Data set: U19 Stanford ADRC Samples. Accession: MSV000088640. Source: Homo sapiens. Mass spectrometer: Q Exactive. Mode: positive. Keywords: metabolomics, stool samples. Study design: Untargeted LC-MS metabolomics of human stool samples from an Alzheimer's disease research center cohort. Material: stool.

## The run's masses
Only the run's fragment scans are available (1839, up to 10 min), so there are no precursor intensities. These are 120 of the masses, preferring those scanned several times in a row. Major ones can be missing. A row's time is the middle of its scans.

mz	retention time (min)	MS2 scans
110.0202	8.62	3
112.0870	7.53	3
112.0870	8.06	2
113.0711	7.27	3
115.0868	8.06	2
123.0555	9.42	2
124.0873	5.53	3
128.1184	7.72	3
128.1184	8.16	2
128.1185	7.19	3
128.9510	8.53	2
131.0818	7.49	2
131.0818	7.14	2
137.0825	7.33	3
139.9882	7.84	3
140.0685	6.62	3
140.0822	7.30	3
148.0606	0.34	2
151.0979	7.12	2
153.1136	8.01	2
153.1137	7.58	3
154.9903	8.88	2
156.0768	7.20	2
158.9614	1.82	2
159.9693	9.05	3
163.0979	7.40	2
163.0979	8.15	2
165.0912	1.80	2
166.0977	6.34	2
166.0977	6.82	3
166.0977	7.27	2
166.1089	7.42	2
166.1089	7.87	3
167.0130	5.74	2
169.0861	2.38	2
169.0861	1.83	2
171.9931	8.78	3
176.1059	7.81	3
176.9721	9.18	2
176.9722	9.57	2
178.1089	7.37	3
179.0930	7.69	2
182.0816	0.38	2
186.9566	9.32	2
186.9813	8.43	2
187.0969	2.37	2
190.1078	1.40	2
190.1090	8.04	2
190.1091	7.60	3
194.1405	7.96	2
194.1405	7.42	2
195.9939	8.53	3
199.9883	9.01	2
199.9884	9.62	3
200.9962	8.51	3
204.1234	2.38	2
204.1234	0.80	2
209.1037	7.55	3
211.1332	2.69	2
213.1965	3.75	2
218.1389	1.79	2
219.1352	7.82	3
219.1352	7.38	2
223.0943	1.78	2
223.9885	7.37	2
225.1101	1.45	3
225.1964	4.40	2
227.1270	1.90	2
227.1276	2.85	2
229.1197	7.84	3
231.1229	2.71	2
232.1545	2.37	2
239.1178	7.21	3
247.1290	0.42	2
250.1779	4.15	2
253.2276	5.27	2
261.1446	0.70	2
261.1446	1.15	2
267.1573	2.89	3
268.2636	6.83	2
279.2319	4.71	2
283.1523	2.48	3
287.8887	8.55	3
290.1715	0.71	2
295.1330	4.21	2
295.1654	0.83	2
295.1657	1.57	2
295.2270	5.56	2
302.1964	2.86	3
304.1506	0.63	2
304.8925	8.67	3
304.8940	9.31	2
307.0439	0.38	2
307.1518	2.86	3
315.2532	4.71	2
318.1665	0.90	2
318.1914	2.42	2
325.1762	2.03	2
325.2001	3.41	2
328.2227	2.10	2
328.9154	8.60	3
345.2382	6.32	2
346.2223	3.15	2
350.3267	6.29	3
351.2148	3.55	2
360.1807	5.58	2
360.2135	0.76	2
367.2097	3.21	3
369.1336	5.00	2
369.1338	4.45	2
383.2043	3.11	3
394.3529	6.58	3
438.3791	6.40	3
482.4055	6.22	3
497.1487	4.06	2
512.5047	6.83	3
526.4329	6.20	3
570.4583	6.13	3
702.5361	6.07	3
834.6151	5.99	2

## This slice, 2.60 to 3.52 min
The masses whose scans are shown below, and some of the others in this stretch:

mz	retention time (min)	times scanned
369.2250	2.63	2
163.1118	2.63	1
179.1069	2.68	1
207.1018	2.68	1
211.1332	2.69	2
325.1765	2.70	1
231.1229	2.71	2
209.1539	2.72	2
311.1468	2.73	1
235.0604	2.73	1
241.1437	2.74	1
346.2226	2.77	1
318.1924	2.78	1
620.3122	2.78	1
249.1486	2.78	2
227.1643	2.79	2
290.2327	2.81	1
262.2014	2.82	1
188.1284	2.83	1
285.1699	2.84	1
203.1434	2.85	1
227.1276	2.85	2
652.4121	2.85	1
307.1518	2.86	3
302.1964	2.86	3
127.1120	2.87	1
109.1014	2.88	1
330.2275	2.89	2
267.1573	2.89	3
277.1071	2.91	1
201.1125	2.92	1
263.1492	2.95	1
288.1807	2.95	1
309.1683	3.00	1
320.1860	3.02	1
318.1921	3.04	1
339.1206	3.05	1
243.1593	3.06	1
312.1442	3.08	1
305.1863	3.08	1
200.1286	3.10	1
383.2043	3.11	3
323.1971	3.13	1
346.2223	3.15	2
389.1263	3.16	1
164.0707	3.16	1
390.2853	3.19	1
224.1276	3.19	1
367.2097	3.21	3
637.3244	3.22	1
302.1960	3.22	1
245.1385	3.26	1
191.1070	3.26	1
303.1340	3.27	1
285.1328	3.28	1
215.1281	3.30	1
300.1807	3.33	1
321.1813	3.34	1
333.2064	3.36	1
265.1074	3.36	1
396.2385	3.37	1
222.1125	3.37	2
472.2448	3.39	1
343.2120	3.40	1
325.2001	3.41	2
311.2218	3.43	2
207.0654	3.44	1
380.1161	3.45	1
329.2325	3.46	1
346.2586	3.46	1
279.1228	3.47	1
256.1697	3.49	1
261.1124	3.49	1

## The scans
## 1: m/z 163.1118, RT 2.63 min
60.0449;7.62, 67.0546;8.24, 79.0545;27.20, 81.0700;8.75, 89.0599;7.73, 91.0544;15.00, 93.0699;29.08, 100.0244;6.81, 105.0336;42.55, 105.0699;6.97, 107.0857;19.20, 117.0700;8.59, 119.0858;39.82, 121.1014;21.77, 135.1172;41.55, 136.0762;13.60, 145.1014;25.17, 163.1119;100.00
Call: Ion formula C11H15O+; adduct and structure open. Confidence 1.00.
Peak assignments: m/z 67.0546 C5H7+; m/z 79.0545 C6H7+; m/z 81.0700 C6H9+; m/z 91.0544 C7H7+; m/z 93.0699 C7H9+; m/z 105.0336 C7H5O+; m/z 105.0699 C8H9+; m/z 107.0857 C8H11+; m/z 117.0700 C9H9+; m/z 119.0858 C9H11+; m/z 121.1014 C9H13+; m/z 135.1172 C10H15+; m/z 145.1014 C11H13+; m/z 163.1119 precursor

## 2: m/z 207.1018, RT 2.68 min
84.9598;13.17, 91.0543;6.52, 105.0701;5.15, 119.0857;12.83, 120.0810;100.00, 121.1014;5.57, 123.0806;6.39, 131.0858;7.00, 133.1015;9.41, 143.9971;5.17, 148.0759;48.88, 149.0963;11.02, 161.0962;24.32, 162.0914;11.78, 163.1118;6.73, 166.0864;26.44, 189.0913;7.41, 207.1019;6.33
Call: Neutral losses: CH2O2 to 161.0962. Fragments with one fitting formula: 163.1118 C11H15O+, 149.0963 C10H13O+, 133.1015 C10H13+, 131.0858 C10H11+, 123.0806 C8H11O+, 121.1014 C9H13+, 119.0857 C9H11+, 105.0701 C8H9+, 91.0543 C7H7+. No confident formula. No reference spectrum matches.

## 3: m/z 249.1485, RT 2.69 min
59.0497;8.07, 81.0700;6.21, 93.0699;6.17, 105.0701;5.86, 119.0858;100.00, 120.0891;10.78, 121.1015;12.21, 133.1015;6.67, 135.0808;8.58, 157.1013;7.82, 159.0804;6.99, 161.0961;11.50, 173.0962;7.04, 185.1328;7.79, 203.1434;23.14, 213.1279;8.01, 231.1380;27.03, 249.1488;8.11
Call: Ion formula C15H21O3+; adduct and structure open. Confidence 1.00.
Peak assignments: m/z 59.0497 C3H7O+; m/z 81.0700 C6H9+; m/z 93.0699 C7H9+; m/z 105.0701 C8H9+; m/z 119.0858 C9H11+; m/z 121.1015 C9H13+; m/z 133.1015 C10H13+; m/z 135.0808 C9H11O+; m/z 157.1013 C12H13+; m/z 159.0804 C11H11O+; m/z 161.0961 C11H13O+; m/z 173.0962 C12H13O+; m/z 185.1328 C14H17+; m/z 203.1434 C14H19O+; m/z 213.1279 C15H17O+; m/z 231.1380 C15H19O2+; m/z 249.1488 precursor

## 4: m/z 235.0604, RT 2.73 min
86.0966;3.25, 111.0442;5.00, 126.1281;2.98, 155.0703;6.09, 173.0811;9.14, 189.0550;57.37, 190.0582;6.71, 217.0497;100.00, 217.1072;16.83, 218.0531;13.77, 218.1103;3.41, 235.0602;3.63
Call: Likely formula C12H10O5 ([M+H]+, ion C12H11O5+). Confidence 0.90.
Chance of each structure for C12H10O5 [M+H]+: 12% Cc1cc(=O)c2c(CC(=O)O)cc(O)cc2o1; 8% Anhydrobrazilic Acid, COc1ccc2c(=O)c(CC(=O)O)coc2c1; 4% 6-acetyl-5,7-dihydroxy-2-methylchromen-4-one, CC(=O)c1c(O)cc2oc(C)cc(=O)c2c1O; 76% something else
Peak assignments: m/z 111.0442 C6H7O2+; m/z 189.0550 C11H9O3+; m/z 217.0497 C12H9O4+; m/z 235.0602 precursor

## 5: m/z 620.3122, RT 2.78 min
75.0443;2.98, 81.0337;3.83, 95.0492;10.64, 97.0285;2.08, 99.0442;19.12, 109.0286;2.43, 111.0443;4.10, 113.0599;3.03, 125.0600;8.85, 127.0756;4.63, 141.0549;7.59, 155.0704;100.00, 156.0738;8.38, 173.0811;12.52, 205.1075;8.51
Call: Likely formula C25H46O16 ([M+NH4]+, ion C25H50NO16+). Confidence 0.91. Likely class: Organooxygen compounds.
Chance of each structure for C25H46O16 [M+NH4]+: 4% COCC1OC(OC2C(COC)OC(OC)C(OC)C2OC)C(OC)C(OC)C1OC1OC(CO)C(O)C(O)C1O; 4% COCC1OC(CO)C(OCC2OC(CO)C(COCC3OC(CO)C(COC)C(O)C3O)C(O)C2O)C(O)C1O; 3% COCC1OC(O)C(OC)C(OC)C1OC1OC(COC)C(OC2OC(CO)C(O)C(OC)C2O)C(OC)C1OC (in silico); 89% something else
Peak assignments: m/z 95.0492 C6H7O+; m/z 99.0442 C5H7O2+; m/z 111.0443 C6H7O2+; m/z 125.0600 C7H9O2+; m/z 127.0756 C7H11O2+; m/z 141.0549 C7H9O3+; m/z 155.0704 C8H11O3+; m/z 173.0811 C8H13O4+; m/z 205.1075 C9H17O5+

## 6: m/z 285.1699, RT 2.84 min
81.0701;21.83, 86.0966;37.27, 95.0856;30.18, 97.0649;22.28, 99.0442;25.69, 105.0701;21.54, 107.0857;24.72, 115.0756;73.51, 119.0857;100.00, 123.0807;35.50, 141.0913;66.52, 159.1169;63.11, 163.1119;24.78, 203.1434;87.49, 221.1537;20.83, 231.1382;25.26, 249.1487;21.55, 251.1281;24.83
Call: Neutral losses: 2 H2O to 249.1487, 3 H2O to 231.1382, CH2O2 + H2O to 221.1537. Fragments with one fitting formula: 163.1119 C11H15O+, 141.0913 C8H13O2+, 123.0807 C8H11O+, 119.0857 C9H11+, 115.0756 C6H11O2+, 107.0857 C8H11+, 105.0701 C8H9+, 99.0442 C5H7O2+, 97.0649 C6H9O+, 95.0856 C7H11+, 86.0966 C5H12N+, 81.0701 C6H9+. Possible markers: 86.0966 (leucine or isoleucine immonium). No confident formula. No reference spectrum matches.

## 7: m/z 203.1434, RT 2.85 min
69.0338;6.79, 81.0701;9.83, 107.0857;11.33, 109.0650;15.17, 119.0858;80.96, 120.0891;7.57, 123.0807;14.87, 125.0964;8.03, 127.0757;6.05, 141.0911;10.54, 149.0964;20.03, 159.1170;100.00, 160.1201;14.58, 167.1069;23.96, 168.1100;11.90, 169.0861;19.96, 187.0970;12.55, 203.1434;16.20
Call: Ion formula C14H19O+; adduct and structure open. Confidence 0.98.
Peak assignments: m/z 69.0338 C4H5O+; m/z 81.0701 C6H9+; m/z 107.0857 C8H11+; m/z 109.0650 C7H9O+; m/z 119.0858 C9H11+; m/z 123.0807 C8H11O+; m/z 125.0964 C8H13O+; m/z 149.0964 C10H13O+; m/z 159.1170 C12H15+; m/z 203.1434 precursor

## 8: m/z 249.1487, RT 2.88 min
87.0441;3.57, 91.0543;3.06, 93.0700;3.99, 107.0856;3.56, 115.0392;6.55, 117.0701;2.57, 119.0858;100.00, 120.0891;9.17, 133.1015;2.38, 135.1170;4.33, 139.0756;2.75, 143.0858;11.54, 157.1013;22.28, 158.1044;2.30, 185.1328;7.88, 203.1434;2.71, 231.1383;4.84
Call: Ion formula C15H21O3+; adduct and structure open. Confidence 1.00.
Peak assignments: m/z 115.0392 C5H7O3+; m/z 119.0858 C9H11+; m/z 135.1170 C10H15+; m/z 143.0858 C11H11+; m/z 157.1013 C12H13+; m/z 185.1328 C14H17+; m/z 231.1383 C15H19O2+

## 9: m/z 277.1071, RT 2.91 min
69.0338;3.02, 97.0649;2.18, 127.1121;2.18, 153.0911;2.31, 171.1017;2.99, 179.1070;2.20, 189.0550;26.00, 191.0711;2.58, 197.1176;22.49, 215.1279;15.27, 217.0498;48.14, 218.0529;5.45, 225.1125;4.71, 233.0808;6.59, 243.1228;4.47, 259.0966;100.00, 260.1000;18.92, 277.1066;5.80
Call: Likely formula C15H16O5 ([M+H]+, ion C15H17O5+). Confidence 0.98.
Peak assignments: m/z 189.0550 C11H9O3+; m/z 217.0498 C12H9O4+; m/z 233.0808 C13H13O4+; m/z 259.0966 C15H15O4+; m/z 277.1066 precursor

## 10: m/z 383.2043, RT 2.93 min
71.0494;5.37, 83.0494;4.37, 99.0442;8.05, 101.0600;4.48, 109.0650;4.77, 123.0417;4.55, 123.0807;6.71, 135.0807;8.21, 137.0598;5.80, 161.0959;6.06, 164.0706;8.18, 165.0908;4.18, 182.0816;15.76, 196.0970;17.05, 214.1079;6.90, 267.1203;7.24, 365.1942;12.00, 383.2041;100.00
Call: Formula C16H26N6O5 ([M+H]+), rings plus double bonds: 7. No structure assigned.
Peak assignments: m/z 71.0494 C4H7O+; m/z 83.0494 C5H7O+; m/z 99.0442 C5H7O2+; m/z 101.0600 C5H9O2+; m/z 109.0650 C7H9O+; m/z 123.0807 C8H11O+; m/z 135.0807 C9H11O+; m/z 137.0598 C8H9O2+; m/z 161.0959 C11H13O+; m/z 164.0706 C9H10NO2+; m/z 165.0908 C10H13O2+; m/z 182.0816 C9H12NO3+; m/z 196.0970 C10H14NO3+; m/z 214.1079 C10H16NO4+; m/z 267.1203 C10H15N6O3+; m/z 365.1942 C16H25N6O4+; m/z 383.2041 precursor

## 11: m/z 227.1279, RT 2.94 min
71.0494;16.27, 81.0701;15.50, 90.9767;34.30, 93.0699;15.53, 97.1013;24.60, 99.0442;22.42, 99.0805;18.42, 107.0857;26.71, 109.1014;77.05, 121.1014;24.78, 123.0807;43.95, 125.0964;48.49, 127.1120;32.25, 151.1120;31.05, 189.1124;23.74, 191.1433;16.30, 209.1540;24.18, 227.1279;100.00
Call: Ion formula C12H19O4+; adduct and structure open. Confidence 1.00.
Peak assignments: m/z 71.0494 C4H7O+; m/z 81.0701 C6H9+; m/z 93.0699 C7H9+; m/z 97.1013 C7H13+; m/z 99.0442 C5H7O2+; m/z 99.0805 C6H11O+; m/z 107.0857 C8H11+; m/z 109.1014 C8H13+; m/z 121.1014 C9H13+; m/z 123.0807 C8H11O+; m/z 125.0964 C8H13O+; m/z 127.1120 C8H15O+; m/z 151.1120 C10H15O+; m/z 189.1124 C9H17O4+; m/z 227.1279 precursor

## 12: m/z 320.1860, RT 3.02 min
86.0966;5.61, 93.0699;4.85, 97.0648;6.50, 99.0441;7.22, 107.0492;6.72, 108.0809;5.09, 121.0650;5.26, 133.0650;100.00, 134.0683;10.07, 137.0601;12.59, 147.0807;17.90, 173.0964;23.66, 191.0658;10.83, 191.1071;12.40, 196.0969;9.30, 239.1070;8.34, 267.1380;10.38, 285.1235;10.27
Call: Likely formula C18H22O4 ([M+NH4]+, ion C18H26NO4+). Confidence 0.96.
Peak assignments: m/z 93.0699 C7H9+; m/z 97.0648 C6H9O+; m/z 99.0441 C5H7O2+; m/z 107.0492 C7H7O+; m/z 121.0650 C8H9O+; m/z 133.0650 C9H9O+; m/z 137.0601 C8H9O2+; m/z 147.0807 C10H11O+; m/z 173.0964 C12H13O+; m/z 191.1071 C12H15O2+; m/z 196.0969 C10H14NO3+; m/z 239.1070 C16H15O2+; m/z 267.1380 C18H19O2+

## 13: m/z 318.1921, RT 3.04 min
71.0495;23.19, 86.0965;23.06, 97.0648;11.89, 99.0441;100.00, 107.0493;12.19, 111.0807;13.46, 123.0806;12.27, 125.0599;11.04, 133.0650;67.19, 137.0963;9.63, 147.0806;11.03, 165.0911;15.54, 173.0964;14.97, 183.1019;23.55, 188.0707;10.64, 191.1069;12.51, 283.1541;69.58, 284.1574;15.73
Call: Ion formula C15H28NO6+; adduct and structure open. Confidence 0.99.
Peak assignments: m/z 71.0495 C4H7O+; m/z 97.0648 C6H9O+; m/z 99.0441 C5H7O2+; m/z 107.0493 C7H7O+; m/z 111.0807 C7H11O+; m/z 123.0806 C8H11O+; m/z 125.0599 C7H9O2+; m/z 133.0650 C9H9O+; m/z 137.0963 C9H13O+; m/z 147.0806 C10H11O+; m/z 165.0911 C10H13O2+; m/z 173.0964 C12H13O+; m/z 183.1019 C10H15O3+; m/z 191.1069 C12H15O2+; m/z 283.1541 C15H23O5+

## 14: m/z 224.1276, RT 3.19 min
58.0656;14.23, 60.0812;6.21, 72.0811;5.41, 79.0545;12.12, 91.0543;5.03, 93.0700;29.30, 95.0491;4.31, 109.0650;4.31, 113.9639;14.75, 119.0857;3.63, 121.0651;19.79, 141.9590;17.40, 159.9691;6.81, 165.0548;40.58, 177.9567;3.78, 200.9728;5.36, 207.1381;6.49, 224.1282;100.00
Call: Ion formula C12H18NO3+; adduct and structure open. Confidence 1.00.
Peak assignments: m/z 58.0656 C3H8N+; m/z 60.0812 C3H10N+; m/z 72.0811 C4H10N+; m/z 79.0545 C6H7+; m/z 91.0543 C7H7+; m/z 93.0700 C7H9+; m/z 95.0491 C6H7O+; m/z 109.0650 C7H9O+; m/z 119.0857 C9H11+; m/z 121.0651 C8H9O+; m/z 165.0548 C9H9O3+; m/z 224.1282 precursor

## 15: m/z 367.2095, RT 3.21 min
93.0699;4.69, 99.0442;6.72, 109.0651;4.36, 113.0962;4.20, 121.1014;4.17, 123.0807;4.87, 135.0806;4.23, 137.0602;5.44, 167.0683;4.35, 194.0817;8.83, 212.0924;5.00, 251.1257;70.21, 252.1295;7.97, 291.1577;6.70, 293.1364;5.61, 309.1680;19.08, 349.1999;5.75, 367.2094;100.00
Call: Likely formula C18H32O6 ([M+Na]+, ion C18H32NaO6+). Another ion of the same compound would help confirm this. Confidence 0.90.
Peak assignments: m/z 93.0699 C7H9+; m/z 99.0442 C5H7O2+; m/z 109.0651 C7H9O+; m/z 113.0962 C7H13O+; m/z 121.1014 C9H13+; m/z 123.0807 C8H11O+; m/z 135.0806 C9H11O+; m/z 137.0602 C8H9O2+; m/z 167.0683 C7H12NaO3+; m/z 251.1257 C12H20NaO4+; m/z 291.1577 C15H24NaO4+; m/z 293.1364 C14H22NaO5+; m/z 309.1680 C15H26NaO5+; m/z 349.1999 C18H30NaO5+; m/z 367.2094 precursor

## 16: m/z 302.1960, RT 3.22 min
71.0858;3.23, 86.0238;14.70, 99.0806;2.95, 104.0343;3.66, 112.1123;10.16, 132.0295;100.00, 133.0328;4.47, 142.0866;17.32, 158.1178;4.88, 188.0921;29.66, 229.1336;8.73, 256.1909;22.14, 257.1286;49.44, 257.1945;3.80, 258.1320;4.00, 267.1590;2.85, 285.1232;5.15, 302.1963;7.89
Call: Likely formula C15H27NO5 ([M+H]+, ion C15H28NO5+). Confidence 0.97. Likely class: Carboxylic acids and derivatives.
Peak assignments: m/z 86.0238 C3H4NO2+; m/z 112.1123 C7H14N+; m/z 132.0295 C4H6NO4+; m/z 142.0866 C7H12NO2+; m/z 158.1178 C8H16NO2+; m/z 188.0921 C8H14NO4+; m/z 256.1909 C14H26NO3+; m/z 302.1963 precursor

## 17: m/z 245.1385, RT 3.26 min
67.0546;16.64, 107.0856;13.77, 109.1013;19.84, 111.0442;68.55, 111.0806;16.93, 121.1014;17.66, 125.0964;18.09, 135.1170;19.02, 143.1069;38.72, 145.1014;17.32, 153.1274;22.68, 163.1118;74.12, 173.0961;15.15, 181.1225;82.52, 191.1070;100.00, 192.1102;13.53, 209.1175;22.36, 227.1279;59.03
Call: Likely formula C12H20O5 ([M+H]+, ion C12H21O5+). Confidence 0.96.
Peak assignments: m/z 67.0546 C5H7+; m/z 107.0856 C8H11+; m/z 109.1013 C8H13+; m/z 111.0442 C6H7O2+; m/z 111.0806 C7H11O+; m/z 121.1014 C9H13+; m/z 125.0964 C8H13O+; m/z 135.1170 C10H15+; m/z 143.1069 C8H15O2+; m/z 145.1014 C11H13+; m/z 153.1274 C10H17O+; m/z 163.1118 C11H15O+; m/z 173.0961 C12H13O+; m/z 181.1225 C11H17O2+; m/z 191.1070 C12H15O2+; m/z 209.1175 C12H17O3+; m/z 227.1279 C12H19O4+

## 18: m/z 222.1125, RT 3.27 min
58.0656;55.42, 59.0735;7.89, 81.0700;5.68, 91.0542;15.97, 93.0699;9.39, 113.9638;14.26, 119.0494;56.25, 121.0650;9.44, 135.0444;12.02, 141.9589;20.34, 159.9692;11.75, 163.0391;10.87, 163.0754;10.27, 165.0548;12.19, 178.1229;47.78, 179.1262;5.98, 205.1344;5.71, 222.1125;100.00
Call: Ion formula C12H16NO3+; adduct and structure open. Confidence 1.00.
Peak assignments: m/z 58.0656 C3H8N+; m/z 81.0700 C6H9+; m/z 91.0542 C7H7+; m/z 93.0699 C7H9+; m/z 119.0494 C8H7O+; m/z 121.0650 C8H9O+; m/z 135.0444 C8H7O2+; m/z 163.0391 C9H7O3+; m/z 163.0754 C10H11O2+; m/z 165.0548 C9H9O3+; m/z 178.1229 C11H16NO+; m/z 222.1125 precursor

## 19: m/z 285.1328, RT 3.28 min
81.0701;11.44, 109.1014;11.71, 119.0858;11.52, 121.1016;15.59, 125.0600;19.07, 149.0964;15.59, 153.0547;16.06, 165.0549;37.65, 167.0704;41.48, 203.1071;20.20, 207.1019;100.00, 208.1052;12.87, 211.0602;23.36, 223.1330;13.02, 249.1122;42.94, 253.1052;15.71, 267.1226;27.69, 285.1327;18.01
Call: Likely formula C14H20O6 ([M+H]+, ion C14H21O6+). Confidence 0.94.
Chance of each structure for C14H20O6 [M+H]+: 21% Cc1c(CCCC(C)O)oc(CCC(=O)O)c1C(=O)O; 79% something else
Peak assignments: m/z 81.0701 C6H9+; m/z 109.1014 C8H13+; m/z 119.0858 C9H11+; m/z 121.1016 C9H13+; m/z 125.0600 C7H9O2+; m/z 149.0964 C10H13O+; m/z 153.0547 C8H9O3+; m/z 165.0549 C9H9O3+; m/z 167.0704 C9H11O3+; m/z 203.1071 C13H15O2+; m/z 207.1019 C12H15O3+; m/z 211.0602 C10H11O5+; m/z 223.1330 C13H19O3+; m/z 249.1122 C14H17O4+; m/z 267.1226 C14H19O5+; m/z 285.1327 precursor

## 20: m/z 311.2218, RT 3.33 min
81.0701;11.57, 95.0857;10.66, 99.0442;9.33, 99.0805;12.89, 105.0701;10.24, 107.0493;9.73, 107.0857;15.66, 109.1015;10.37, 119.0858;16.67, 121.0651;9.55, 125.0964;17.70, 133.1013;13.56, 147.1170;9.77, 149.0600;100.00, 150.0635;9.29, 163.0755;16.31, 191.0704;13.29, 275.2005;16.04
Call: Ion formula C18H31O4+; adduct and structure open. Confidence 0.98.
Peak assignments: m/z 81.0701 C6H9+; m/z 95.0857 C7H11+; m/z 99.0442 C5H7O2+; m/z 99.0805 C6H11O+; m/z 105.0701 C8H9+; m/z 107.0493 C7H7O+; m/z 107.0857 C8H11+; m/z 109.1015 C8H13+; m/z 119.0858 C9H11+; m/z 121.0651 C8H9O+; m/z 125.0964 C8H13O+; m/z 133.1013 C10H13+; m/z 147.1170 C11H15+; m/z 149.0600 C9H9O2+; m/z 163.0755 C10H11O2+; m/z 275.2005 C18H27O2+

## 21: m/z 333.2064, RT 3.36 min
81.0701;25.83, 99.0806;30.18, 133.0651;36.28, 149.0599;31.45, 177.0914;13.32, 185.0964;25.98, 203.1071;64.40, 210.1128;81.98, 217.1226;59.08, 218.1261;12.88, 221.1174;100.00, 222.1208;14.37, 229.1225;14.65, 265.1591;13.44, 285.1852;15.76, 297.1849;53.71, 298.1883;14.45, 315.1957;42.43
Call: Likely formula C20H28O4 ([M+H]+, ion C20H29O4+). Confidence 0.91.
Peak assignments: m/z 81.0701 C6H9+; m/z 99.0806 C6H11O+; m/z 133.0651 C9H9O+; m/z 149.0599 C9H9O2+; m/z 177.0914 C11H13O2+; m/z 185.0964 C13H13O+; m/z 203.1071 C13H15O2+; m/z 217.1226 C14H17O2+; m/z 221.1174 C13H17O3+; m/z 229.1225 C15H17O2+; m/z 265.1591 C19H21O+; m/z 285.1852 C19H25O2+; m/z 297.1849 C20H25O2+; m/z 315.1957 C20H27O3+

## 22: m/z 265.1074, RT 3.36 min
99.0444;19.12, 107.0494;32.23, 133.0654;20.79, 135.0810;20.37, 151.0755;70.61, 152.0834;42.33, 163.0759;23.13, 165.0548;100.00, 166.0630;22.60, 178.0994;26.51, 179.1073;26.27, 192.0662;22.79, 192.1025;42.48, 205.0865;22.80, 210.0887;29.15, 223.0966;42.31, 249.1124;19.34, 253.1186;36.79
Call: Ion formula C14H17O5+; adduct and structure open. Confidence 0.98.
Peak assignments: m/z 99.0444 C5H7O2+; m/z 107.0494 C7H7O+; m/z 133.0654 C9H9O+; m/z 135.0810 C9H11O+; m/z 151.0755 C9H11O2+; m/z 152.0834 C9H12O2+•; m/z 163.0759 C10H11O2+; m/z 165.0548 C9H9O3+; m/z 166.0630 C9H10O3+•; m/z 178.0994 C11H14O2+•; m/z 179.1073 C11H15O2+; m/z 205.0865 C12H13O3+; m/z 210.0887 C11H14O4+•; m/z 223.0966 C12H15O4+

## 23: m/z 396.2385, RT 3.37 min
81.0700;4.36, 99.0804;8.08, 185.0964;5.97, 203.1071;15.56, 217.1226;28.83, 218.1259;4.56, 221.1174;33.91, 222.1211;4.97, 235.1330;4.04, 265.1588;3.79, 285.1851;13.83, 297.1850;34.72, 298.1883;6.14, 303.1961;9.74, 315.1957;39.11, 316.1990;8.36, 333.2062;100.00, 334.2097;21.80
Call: Likely formula C21H30O6 ([M+NH4]+, ion C21H34NO6+). Confidence 0.97.
Peak assignments: m/z 81.0700 C6H9+; m/z 99.0804 C6H11O+; m/z 185.0964 C13H13O+; m/z 203.1071 C13H15O2+; m/z 217.1226 C14H17O2+; m/z 221.1174 C13H17O3+; m/z 235.1330 C14H19O3+; m/z 285.1851 C19H25O2+; m/z 297.1850 C20H25O2+; m/z 303.1961 C19H27O3+; m/z 315.1957 C20H27O3+; m/z 333.2062 C20H29O4+

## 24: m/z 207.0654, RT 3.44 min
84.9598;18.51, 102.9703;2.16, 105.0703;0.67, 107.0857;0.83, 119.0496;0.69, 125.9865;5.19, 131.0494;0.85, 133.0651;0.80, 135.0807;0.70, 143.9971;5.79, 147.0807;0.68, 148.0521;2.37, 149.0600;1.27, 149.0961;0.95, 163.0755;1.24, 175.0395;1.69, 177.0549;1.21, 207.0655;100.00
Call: Likely calcium adduct ion: CaC5H15N2O4+. Confidence 0.87.

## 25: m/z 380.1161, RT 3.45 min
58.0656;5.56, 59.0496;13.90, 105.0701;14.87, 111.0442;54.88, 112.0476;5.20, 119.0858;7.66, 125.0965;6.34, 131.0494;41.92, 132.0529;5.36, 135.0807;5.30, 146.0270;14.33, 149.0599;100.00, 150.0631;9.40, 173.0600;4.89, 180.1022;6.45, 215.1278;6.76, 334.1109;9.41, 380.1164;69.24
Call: Tentative composition C18H22NO6S+. Confidence 0.76.
Peak assignments: m/z 58.0656 C3H8N+; m/z 59.0496 C3H7O+; m/z 105.0701 C8H9+; m/z 111.0442 C6H7O2+; m/z 119.0858 C9H11+; m/z 125.0965 C8H13O+; m/z 131.0494 C9H7O+; m/z 135.0807 C9H11O+; m/z 146.0270 C5H8NO2S+; m/z 149.0599 C9H9O2+; m/z 173.0600 C11H9O2+; m/z 180.1022 C10H14NO2+; m/z 334.1109 C17H20NO4S+; m/z 380.1164 precursor

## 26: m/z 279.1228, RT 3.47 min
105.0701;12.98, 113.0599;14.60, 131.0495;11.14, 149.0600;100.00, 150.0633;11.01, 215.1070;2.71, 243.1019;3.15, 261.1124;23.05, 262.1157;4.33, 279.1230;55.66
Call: Ion formula C15H19O5+; adduct and structure open. Confidence 1.00.
Peak assignments: m/z 105.0701 C8H9+; m/z 113.0599 C6H9O2+; m/z 131.0495 C9H7O+; m/z 149.0600 C9H9O2+; m/z 261.1124 C15H17O4+; m/z 279.1230 precursor

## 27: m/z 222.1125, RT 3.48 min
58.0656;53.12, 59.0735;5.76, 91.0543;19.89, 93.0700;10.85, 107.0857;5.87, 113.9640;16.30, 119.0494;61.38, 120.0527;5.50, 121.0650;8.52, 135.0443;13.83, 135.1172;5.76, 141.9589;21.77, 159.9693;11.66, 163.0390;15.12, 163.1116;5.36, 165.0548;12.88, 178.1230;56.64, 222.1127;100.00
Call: Ion formula C12H16NO3+; adduct and structure open. Confidence 1.00.
Peak assignments: m/z 58.0656 C3H8N+; m/z 91.0543 C7H7+; m/z 93.0700 C7H9+; m/z 107.0857 C8H11+; m/z 119.0494 C8H7O+; m/z 121.0650 C8H9O+; m/z 135.0443 C8H7O2+; m/z 135.1172 C10H15+; m/z 163.0390 C9H7O3+; m/z 163.1116 C11H15O+; m/z 165.0548 C9H9O3+; m/z 178.1230 C11H16NO+; m/z 222.1127 precursor

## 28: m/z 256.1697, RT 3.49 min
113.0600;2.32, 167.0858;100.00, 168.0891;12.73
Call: Ion formula C17H22NO+; adduct and structure open. Confidence 0.99. Likely class: Benzene and substituted derivatives.
Peak assignments: m/z 167.0858 C13H11+

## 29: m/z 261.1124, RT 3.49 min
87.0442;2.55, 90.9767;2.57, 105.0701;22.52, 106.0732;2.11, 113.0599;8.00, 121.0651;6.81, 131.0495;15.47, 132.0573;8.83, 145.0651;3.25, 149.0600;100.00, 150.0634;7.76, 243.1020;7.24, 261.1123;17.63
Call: Ion formula C15H17O4+; adduct and structure open. Confidence 1.00. Likely class: Prenol lipids.
Peak assignments: m/z 105.0701 C8H9+; m/z 113.0599 C6H9O2+; m/z 121.0651 C8H9O+; m/z 131.0495 C9H7O+; m/z 149.0600 C9H9O2+; m/z 243.1020 C15H15O3+; m/z 261.1123 precursor

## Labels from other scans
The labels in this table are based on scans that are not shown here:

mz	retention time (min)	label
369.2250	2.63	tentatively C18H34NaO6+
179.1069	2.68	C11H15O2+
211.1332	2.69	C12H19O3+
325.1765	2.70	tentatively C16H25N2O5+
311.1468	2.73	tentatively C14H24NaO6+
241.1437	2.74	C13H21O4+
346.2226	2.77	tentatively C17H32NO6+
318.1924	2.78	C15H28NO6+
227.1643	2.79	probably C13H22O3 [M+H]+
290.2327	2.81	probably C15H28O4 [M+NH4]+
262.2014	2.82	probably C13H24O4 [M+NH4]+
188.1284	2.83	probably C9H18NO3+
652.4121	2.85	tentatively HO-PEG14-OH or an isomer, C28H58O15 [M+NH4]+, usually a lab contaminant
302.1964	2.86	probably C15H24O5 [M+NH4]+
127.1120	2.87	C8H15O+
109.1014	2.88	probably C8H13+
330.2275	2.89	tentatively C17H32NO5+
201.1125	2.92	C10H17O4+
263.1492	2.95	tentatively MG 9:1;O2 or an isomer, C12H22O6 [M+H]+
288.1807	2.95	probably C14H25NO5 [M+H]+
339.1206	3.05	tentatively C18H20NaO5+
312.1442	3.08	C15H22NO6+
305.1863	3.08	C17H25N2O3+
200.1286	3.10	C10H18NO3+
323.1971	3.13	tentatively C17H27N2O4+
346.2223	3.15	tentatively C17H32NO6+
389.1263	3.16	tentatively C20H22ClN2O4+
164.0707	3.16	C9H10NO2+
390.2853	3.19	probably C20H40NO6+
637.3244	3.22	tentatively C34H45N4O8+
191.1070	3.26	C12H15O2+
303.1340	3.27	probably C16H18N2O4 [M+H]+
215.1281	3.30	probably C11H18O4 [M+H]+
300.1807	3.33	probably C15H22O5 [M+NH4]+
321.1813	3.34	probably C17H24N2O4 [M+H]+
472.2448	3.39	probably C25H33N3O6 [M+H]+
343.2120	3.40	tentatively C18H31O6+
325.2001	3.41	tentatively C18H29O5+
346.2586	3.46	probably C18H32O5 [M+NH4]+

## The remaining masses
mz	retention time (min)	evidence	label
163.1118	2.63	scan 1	C11H15O+
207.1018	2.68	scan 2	unlabelled
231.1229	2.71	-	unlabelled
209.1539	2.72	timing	probably [M+H-H2O]+ of the molecule that gives 227.1643 (C13H22O3)
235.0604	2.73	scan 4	probably C12H10O5 [M+H]+
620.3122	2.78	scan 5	probably C25H46O16 [M+NH4]+
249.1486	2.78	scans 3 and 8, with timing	probably [M+H-2H2O]+ of the molecule that gives 302.1964 (C15H24O5)
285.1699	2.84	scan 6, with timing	probably [M+H]+ of the molecule that gives 302.1964 (C15H24O5)
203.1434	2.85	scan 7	C14H19O+
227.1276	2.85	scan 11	C12H19O4+
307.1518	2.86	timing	probably [M+Na]+ of the molecule that gives 302.1964 (C15H24O5)
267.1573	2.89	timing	probably [M+Na]+ of the molecule that gives 262.2014 (C13H24O4)
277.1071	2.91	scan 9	probably C15H16O5 [M+H]+
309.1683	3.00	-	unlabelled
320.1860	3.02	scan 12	probably C18H22O4 [M+NH4]+
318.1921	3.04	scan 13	C15H28NO6+
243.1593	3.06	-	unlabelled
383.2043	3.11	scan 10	probably C16H26N6O5 [M+H]+
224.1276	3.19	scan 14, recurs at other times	C12H18NO3+ (perhaps background, or a peak's tail)
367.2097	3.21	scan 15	probably C18H32O6 [M+Na]+
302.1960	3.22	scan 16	probably C15H27NO5 [M+H]+
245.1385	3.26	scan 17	probably C12H20O5 [M+H]+
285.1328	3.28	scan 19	probably C14H20O6 [M+H]+
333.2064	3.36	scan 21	probably C20H28O4 [M+H]+
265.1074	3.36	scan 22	C14H17O5+
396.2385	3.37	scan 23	probably C21H30O6 [M+NH4]+
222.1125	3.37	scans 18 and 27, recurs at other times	C12H16NO3+ (perhaps background, or a peak's tail)
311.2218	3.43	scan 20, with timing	probably [M+H-H2O]+ of the molecule that gives 346.2586 (C18H32O5)
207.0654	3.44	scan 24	probably a calcium adduct ion
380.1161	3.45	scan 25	tentatively C18H22NO6S+
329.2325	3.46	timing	probably [M+H]+ of the molecule that gives 346.2586 (C18H32O5)
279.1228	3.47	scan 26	C15H19O5+
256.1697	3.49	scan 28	C17H22NO+
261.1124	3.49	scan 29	C15H17O4+

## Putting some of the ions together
- At 2.79 min, 2 masses probably come from one molecule, C13H22O3: 227.1643 [M+H]+ and 209.1539 [M+H-H2O]+.
- At 2.82 min, 2 masses probably come from one molecule, C13H24O4: 262.2014 [M+NH4]+ and 267.1573 [M+Na]+.
- At 2.86 min, 4 masses probably come from one molecule, C15H24O5: 302.1964 [M+NH4]+, 285.1699 [M+H]+, 307.1518 [M+Na]+ and 249.1486 [M+H-2H2O]+.
- At 3.46 min, 3 masses probably come from one molecule, C18H32O5: 346.2586 [M+NH4]+, 329.2325 [M+H]+ and 311.2218 [M+H-H2O]+.